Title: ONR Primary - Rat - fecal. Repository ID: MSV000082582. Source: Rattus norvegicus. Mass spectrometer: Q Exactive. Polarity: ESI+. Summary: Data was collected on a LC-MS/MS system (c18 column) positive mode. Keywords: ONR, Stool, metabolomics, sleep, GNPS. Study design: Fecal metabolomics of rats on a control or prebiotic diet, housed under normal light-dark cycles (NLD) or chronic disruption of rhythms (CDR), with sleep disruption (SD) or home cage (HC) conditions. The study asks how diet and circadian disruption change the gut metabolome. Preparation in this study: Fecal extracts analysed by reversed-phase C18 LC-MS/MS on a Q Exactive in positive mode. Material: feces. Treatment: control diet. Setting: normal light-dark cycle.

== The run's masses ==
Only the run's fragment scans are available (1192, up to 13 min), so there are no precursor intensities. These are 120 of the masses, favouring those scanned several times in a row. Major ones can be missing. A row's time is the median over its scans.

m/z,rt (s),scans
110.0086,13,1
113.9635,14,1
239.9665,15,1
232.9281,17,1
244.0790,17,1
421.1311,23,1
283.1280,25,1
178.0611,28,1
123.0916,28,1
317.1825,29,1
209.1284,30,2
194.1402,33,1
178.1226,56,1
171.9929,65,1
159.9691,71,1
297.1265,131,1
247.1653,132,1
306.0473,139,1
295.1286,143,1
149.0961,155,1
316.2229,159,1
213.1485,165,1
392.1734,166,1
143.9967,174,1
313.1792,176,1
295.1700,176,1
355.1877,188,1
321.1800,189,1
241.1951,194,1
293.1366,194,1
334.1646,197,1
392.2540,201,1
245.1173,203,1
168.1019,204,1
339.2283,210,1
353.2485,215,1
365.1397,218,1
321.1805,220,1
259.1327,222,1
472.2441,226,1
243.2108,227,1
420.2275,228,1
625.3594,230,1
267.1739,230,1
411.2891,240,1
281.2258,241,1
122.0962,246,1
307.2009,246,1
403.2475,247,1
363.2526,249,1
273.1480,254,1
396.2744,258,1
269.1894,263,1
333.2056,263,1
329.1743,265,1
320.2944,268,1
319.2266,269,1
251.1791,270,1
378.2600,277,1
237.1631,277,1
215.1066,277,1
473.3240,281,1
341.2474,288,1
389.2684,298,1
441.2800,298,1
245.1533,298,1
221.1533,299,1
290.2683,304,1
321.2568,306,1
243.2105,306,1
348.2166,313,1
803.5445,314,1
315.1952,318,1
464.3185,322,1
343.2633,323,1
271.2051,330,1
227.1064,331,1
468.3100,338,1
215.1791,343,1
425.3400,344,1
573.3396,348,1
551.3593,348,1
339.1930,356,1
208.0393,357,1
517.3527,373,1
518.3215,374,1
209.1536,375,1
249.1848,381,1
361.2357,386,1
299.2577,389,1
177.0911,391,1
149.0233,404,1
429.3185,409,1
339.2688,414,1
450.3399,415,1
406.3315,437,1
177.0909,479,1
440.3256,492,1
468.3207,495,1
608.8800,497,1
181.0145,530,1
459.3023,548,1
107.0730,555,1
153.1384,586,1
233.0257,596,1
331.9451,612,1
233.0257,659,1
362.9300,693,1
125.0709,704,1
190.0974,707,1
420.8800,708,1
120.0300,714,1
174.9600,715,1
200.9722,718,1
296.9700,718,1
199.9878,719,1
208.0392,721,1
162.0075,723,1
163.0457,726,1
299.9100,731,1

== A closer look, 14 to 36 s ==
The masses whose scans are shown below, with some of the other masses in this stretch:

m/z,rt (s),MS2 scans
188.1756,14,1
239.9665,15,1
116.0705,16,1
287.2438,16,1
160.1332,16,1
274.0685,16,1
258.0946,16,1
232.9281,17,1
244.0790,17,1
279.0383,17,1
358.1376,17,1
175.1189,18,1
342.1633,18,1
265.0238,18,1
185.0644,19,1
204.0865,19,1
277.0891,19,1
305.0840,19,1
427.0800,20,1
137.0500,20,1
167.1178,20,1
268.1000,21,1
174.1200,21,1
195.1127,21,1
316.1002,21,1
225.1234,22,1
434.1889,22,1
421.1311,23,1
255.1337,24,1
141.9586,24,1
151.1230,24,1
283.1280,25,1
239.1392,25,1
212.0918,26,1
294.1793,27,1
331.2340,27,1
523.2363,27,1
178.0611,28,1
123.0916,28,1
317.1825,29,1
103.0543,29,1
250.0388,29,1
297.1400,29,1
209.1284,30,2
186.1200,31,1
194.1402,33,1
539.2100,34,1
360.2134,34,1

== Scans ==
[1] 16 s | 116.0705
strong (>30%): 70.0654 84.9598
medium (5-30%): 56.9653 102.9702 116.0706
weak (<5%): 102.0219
Likely Proline, O=C(O)C1CCCN1 (C5H9NO2, [M+H]+). Likely class: Carboxylic acids and derivatives. A better scan would help confirm this.
Peak assignments:
116.0706 precursor
70.0654 C4H8N+ pyrrolinium (proline/pyrrolidine immonium)
Chance of each structure for C5H9NO2 [M+H]+:
Proline, O=C(O)C1CCCN1: 0.87
not listed: 0.13

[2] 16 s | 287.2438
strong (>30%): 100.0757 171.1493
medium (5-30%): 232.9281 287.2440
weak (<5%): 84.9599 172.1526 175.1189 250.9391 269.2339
Likely N1,N12-Diacetylspermine, CC(=O)NCCCNCCCCNCCCNC(C)=O (C14H30N4O2, [M+H]+).
Peak assignments:
287.2440 precursor
269.2339 C14H29N4O+ loss of H2O
175.1189 C6H15N4O2+
171.1493 C9H19N2O+ from *CCCCNCCCNC(C)=O
100.0757 C5H10NO+ from *CCCNC(C)=O
Chance of each structure for C14H30N4O2 [M+H]+:
N1,N12-Diacetylspermine, CC(=O)NCCCNCCCCNCCCNC(C)=O: 0.72
not listed: 0.28

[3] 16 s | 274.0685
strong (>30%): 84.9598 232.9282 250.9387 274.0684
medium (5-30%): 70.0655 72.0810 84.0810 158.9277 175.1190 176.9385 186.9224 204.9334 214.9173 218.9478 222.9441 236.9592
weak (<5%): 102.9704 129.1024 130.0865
By mass alone: 84.0810 C5H10N+, 72.0810 C4H10N+, 70.0655 C4H8N+.

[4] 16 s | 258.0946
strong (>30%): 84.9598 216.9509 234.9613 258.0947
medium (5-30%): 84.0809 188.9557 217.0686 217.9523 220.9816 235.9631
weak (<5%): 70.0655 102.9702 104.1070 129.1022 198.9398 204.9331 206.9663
Best ion formula, uncertain: C9H17NNaO6+. This ion alone may not settle the call. Some main peaks are unassigned, so the spectrum may be mixed.

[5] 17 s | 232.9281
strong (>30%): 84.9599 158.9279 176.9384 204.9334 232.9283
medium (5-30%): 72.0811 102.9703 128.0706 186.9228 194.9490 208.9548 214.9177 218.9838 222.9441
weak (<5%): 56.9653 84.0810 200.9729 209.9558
Likely inorganic or metal-containing ion.

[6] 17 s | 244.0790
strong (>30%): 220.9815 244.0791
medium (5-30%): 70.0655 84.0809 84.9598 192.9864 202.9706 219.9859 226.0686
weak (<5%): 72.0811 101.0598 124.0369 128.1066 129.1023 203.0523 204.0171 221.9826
C8H15NNaO6+; most likely C8H15NO6 as [M+Na]+. No structure assigned.

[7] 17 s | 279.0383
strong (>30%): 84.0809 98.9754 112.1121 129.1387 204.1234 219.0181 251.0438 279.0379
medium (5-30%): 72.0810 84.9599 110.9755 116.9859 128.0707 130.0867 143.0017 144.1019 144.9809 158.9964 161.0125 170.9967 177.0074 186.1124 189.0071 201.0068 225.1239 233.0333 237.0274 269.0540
Likely calcium adduct ion: CaC8H15O8+.

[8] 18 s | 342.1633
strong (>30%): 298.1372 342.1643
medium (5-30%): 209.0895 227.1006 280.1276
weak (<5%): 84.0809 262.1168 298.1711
Best ion formula, uncertain: C13H25N3NaO6+.
Peak assignments:
342.1643 precursor
298.1372 C11H21N3NaO5+ loss of C2H4O
280.1276 C11H19N3NaO4+ loss of C2H6O2
227.1006 C8H16N2NaO4+
209.0895 C8H14N2NaO3+
84.0809 C5H10N+

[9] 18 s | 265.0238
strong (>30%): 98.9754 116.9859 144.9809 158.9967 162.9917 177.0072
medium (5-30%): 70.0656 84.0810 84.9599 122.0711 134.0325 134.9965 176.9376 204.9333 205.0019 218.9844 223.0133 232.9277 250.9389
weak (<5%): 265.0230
Likely calcium adduct ion: CaC8H12NO5Na+.

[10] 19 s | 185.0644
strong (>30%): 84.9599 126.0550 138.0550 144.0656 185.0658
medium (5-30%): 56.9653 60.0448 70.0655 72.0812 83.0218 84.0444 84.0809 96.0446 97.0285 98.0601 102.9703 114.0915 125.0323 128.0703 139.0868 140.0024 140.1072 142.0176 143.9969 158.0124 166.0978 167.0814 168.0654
By mass alone: 114.0915 C6H12NO+, 97.0285 C5H5O2+, 60.0448 C2H6NO+.

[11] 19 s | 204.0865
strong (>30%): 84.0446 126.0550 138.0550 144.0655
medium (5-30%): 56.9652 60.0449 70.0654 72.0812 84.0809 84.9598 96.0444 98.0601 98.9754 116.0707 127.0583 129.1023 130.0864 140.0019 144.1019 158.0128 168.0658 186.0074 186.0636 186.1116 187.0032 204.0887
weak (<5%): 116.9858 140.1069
[M+H-H2O]+ of C8H15NO6; probably N-acetylglucosamine, CC(=O)NC1C(O)OC(CO)C(O)C1O or a near isomer. Likely class: Organooxygen compounds.
Peak assignments:
204.0887 precursor
168.0658 C8H10NO3+ loss of 2 H2O
144.0655 C6H10NO3+ loss of C2H4O2
138.0550 C7H8NO2+
130.0864 C6H12NO2+ loss of C2H2O3
126.0550 C6H8NO2+ loss of C2H6O3
116.0707 C5H10NO2+ loss of C3H4O3
98.0601 C5H8NO+
96.0444 C5H6NO+
84.0809 C5H10N+
84.0446 C4H6NO+
72.0812 C4H10N+
70.0654 C4H8N+
60.0449 C2H6NO+
Chance of each structure for C8H15NO6 [M+H-H2O]+:
N-acetylglucosamine, CC(=O)NC1C(O)OC(CO)C(O)C1O: 0.43
N-Acetyl-D-Mannosamine, CC(=O)NC(C=O)C(O)C(O)C(O)CO: 0.05
not listed: 0.52

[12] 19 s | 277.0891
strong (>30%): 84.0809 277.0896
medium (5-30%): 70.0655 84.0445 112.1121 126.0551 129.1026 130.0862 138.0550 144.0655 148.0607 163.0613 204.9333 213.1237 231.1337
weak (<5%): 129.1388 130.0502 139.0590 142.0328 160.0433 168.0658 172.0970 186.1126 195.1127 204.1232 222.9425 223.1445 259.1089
By mass alone: 172.0970 C8H14NO3+, 148.0607 C5H10NO4+, 144.0655 C6H10NO3+, 138.0550 C7H8NO2+, 130.0862 C6H12NO2+, 129.1026 C6H13N2O+, 126.0551 C6H8NO2+, 84.0809 C5H10N+, 84.0445 C4H6NO+, 70.0655 C4H8N+.

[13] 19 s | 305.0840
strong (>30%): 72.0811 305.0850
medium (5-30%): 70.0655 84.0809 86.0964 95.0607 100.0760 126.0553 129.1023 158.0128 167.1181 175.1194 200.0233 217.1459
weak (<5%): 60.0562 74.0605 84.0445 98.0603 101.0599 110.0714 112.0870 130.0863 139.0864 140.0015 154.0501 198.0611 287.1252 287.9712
By mass alone: 154.0501 C7H8NO3+, 139.0864 C7H11N2O+, 130.0863 C6H12NO2+, 126.0553 C6H8NO2+, 112.0870 C5H10N3+, 110.0714 C5H8N3+, 101.0599 C5H9O2+, 100.0760 C5H10NO+, 98.0603 C5H8NO+, 95.0607 C5H7N2+, 86.0964 C5H12N+, 84.0809 C5H10N+, 84.0445 C4H6NO+, 74.0605 C3H8NO+, 72.0811 C4H10N+, 70.0655 C4H8N+.

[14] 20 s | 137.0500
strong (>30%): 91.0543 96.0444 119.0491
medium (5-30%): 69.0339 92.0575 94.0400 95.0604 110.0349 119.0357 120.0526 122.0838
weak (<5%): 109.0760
No annotation.

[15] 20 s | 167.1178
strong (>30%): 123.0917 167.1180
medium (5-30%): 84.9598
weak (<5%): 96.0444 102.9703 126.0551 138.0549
Ion formula C9H15N2O+; adduct and structure open. A better scan would help confirm this.
Peak assignments:
167.1180 precursor
123.0917 C7H11N2+ loss of C2H4O
96.0444 C5H6NO+ loss of C4H9N

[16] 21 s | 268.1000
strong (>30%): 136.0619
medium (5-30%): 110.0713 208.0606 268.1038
By mass alone: 110.0713 C5H8N3+.

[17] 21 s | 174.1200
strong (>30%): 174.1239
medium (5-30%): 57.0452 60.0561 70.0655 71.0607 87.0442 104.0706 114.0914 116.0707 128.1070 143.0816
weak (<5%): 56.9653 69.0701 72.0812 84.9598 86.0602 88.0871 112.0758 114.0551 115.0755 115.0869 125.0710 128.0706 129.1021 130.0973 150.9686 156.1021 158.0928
No confident match or formula.

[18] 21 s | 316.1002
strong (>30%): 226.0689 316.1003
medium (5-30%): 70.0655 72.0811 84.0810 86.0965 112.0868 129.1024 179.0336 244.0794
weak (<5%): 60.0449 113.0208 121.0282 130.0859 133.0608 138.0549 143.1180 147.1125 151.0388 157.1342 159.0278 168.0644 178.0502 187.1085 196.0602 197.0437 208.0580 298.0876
Likely N-Acetylmuramic Acid, CC(=O)NC1C(O)OC(CO)C(O)C1OC(C)C(=O)O (C11H19NO8, [M+Na]+). Likely class: Organooxygen compounds.
Peak assignments:
316.1003 precursor
244.0794 C8H15NNaO6+ loss of C3H4O2
226.0689 C8H13NNaO5+ loss of C3H6O3
208.0580 C8H11NNaO4+
197.0437 C9H9O5+
196.0602 C9H10NO4+
179.0336 C9H7O4+
178.0502 C9H8NO3+
151.0388 C8H7O3+
138.0549 C7H8NO2+
130.0859 C6H12NO2+
121.0282 C7H5O2+
113.0208 C3H6NaO3+
86.0965 C5H12N+
84.0810 C5H10N+
72.0811 C4H10N+
70.0655 C4H8N+
60.0449 C2H6NO+
Chance of each structure for C11H19NO8 [M+Na]+:
N-Acetylmuramic Acid, CC(=O)NC1C(O)OC(CO)C(O)C1OC(C)C(=O)O: 0.86
not listed: 0.14

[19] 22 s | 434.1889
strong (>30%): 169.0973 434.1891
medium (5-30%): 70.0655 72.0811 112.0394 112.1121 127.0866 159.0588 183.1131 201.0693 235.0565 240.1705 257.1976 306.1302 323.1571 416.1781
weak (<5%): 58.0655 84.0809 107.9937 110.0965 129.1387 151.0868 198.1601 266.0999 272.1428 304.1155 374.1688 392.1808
C17H32N5O4S2+; most likely C17H31N5O4S2 as [M+H]+. No structure assigned. Likely class: Carboxylic acids and derivatives.
Peak assignments:
434.1891 precursor
416.1781 C17H30N5O3S2+ loss of H2O
374.1688 C15H28N5O2S2+ loss of C2H4O2
323.1571 C12H27N4O2S2+
306.1302 C12H24N3O2S2+
304.1155 C12H22N3O2S2+
272.1428 C12H22N3O2S+
266.0999 C9H20N3O2S2+
257.1976 C12H25N4O2+
240.1705 C12H22N3O2+
235.0565 C8H15N2O2S2+
198.1601 C10H20N3O+
183.1131 C9H15N2O2+
169.0973 C8H13N2O2+
159.0588 C6H11N2OS+
151.0868 C8H11N2O+
129.1387 C7H17N2+
127.0866 C6H11N2O+
112.1121 C7H14N+
112.0394 C5H6NO2+
110.0965 C7H12N+
107.9937 C2H6NS2+
84.0809 C5H10N+
72.0811 C4H10N+
70.0655 C4H8N+
58.0655 C3H8N+

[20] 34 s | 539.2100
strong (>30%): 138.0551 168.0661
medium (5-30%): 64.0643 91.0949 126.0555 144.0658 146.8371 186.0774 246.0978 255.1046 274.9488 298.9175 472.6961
C21H35N2O14+; most likely C21H34N2O14 as [M+H]+. No structure assigned. Likely class: Organooxygen compounds.
Peak assignments:
246.0978 C10H16NO6+
168.0661 C8H10NO3+
144.0658 C6H10NO3+
138.0551 C7H8NO2+
126.0555 C6H8NO2+
Chance of each structure for C21H34N2O14 [M+H]+:
CC(=O)NC1C(OC2C(CO)OC(O)C(NC(C)=O)C2OC(C)C(=O)O)OC(CO)C(O)C1OC(C)=O (in silico): 0.09
CC(=O)NC1C(OC2C(CO)OC(O)C(NC(C)=O)C2OC(C)=O)OC(CO)C(O)C1OC(C)C(=O)O (in silico): 0.08
(DAG)(NAM)-None, CC(=O)NC1C(OC2C(CO)OC(O)C(NC(C)=O)C2OC(C)C(=O)O)OC(COC(C)=O)C(O)C1O: 0.03
not listed: 0.80

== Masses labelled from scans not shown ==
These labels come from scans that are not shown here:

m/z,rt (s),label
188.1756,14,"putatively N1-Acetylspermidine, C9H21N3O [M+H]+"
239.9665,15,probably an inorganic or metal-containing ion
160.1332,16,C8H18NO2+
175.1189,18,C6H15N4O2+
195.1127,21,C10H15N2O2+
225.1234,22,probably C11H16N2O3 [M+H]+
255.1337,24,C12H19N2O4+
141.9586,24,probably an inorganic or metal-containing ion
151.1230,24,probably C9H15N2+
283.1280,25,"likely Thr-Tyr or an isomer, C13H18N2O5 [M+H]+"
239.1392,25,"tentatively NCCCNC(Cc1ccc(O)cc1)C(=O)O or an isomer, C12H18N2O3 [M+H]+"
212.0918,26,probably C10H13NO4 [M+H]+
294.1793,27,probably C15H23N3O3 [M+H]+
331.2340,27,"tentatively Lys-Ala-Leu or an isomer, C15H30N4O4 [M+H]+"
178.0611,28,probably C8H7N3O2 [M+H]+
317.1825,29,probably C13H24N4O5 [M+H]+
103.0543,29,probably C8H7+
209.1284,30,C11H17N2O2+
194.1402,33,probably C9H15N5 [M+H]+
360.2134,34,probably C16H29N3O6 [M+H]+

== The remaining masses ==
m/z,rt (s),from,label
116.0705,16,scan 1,"likely Proline, C5H9NO2 [M+H]+"
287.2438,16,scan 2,"likely N1,N12-Diacetylspermine, C14H30N4O2 [M+H]+"
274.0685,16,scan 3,unknown
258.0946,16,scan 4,tentatively C9H17NNaO6+ (the spectrum may be mixed)
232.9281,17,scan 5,probably an inorganic or metal-containing ion
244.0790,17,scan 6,probably C8H15NO6 [M+Na]+
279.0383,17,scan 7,probably a calcium adduct ion
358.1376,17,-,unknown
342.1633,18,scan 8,tentatively C13H25N3NaO6+
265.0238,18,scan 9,probably a calcium adduct ion
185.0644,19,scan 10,unknown
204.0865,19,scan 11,"likely N-acetylglucosamine or an isomer, C8H15NO6 [M+H-H2O]+"
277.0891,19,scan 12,unknown
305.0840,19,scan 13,unknown
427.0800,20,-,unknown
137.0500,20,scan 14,unknown
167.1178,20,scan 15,probably C9H15N2O+
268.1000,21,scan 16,unknown
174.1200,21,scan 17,unknown
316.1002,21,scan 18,"likely N-Acetylmuramic Acid, C11H19NO8 [M+Na]+"
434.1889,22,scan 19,probably C17H31N5O4S2 [M+H]+
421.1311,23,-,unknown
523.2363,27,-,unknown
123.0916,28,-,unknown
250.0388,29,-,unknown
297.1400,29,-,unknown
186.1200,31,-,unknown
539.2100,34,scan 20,probably C21H34N2O14 [M+H]+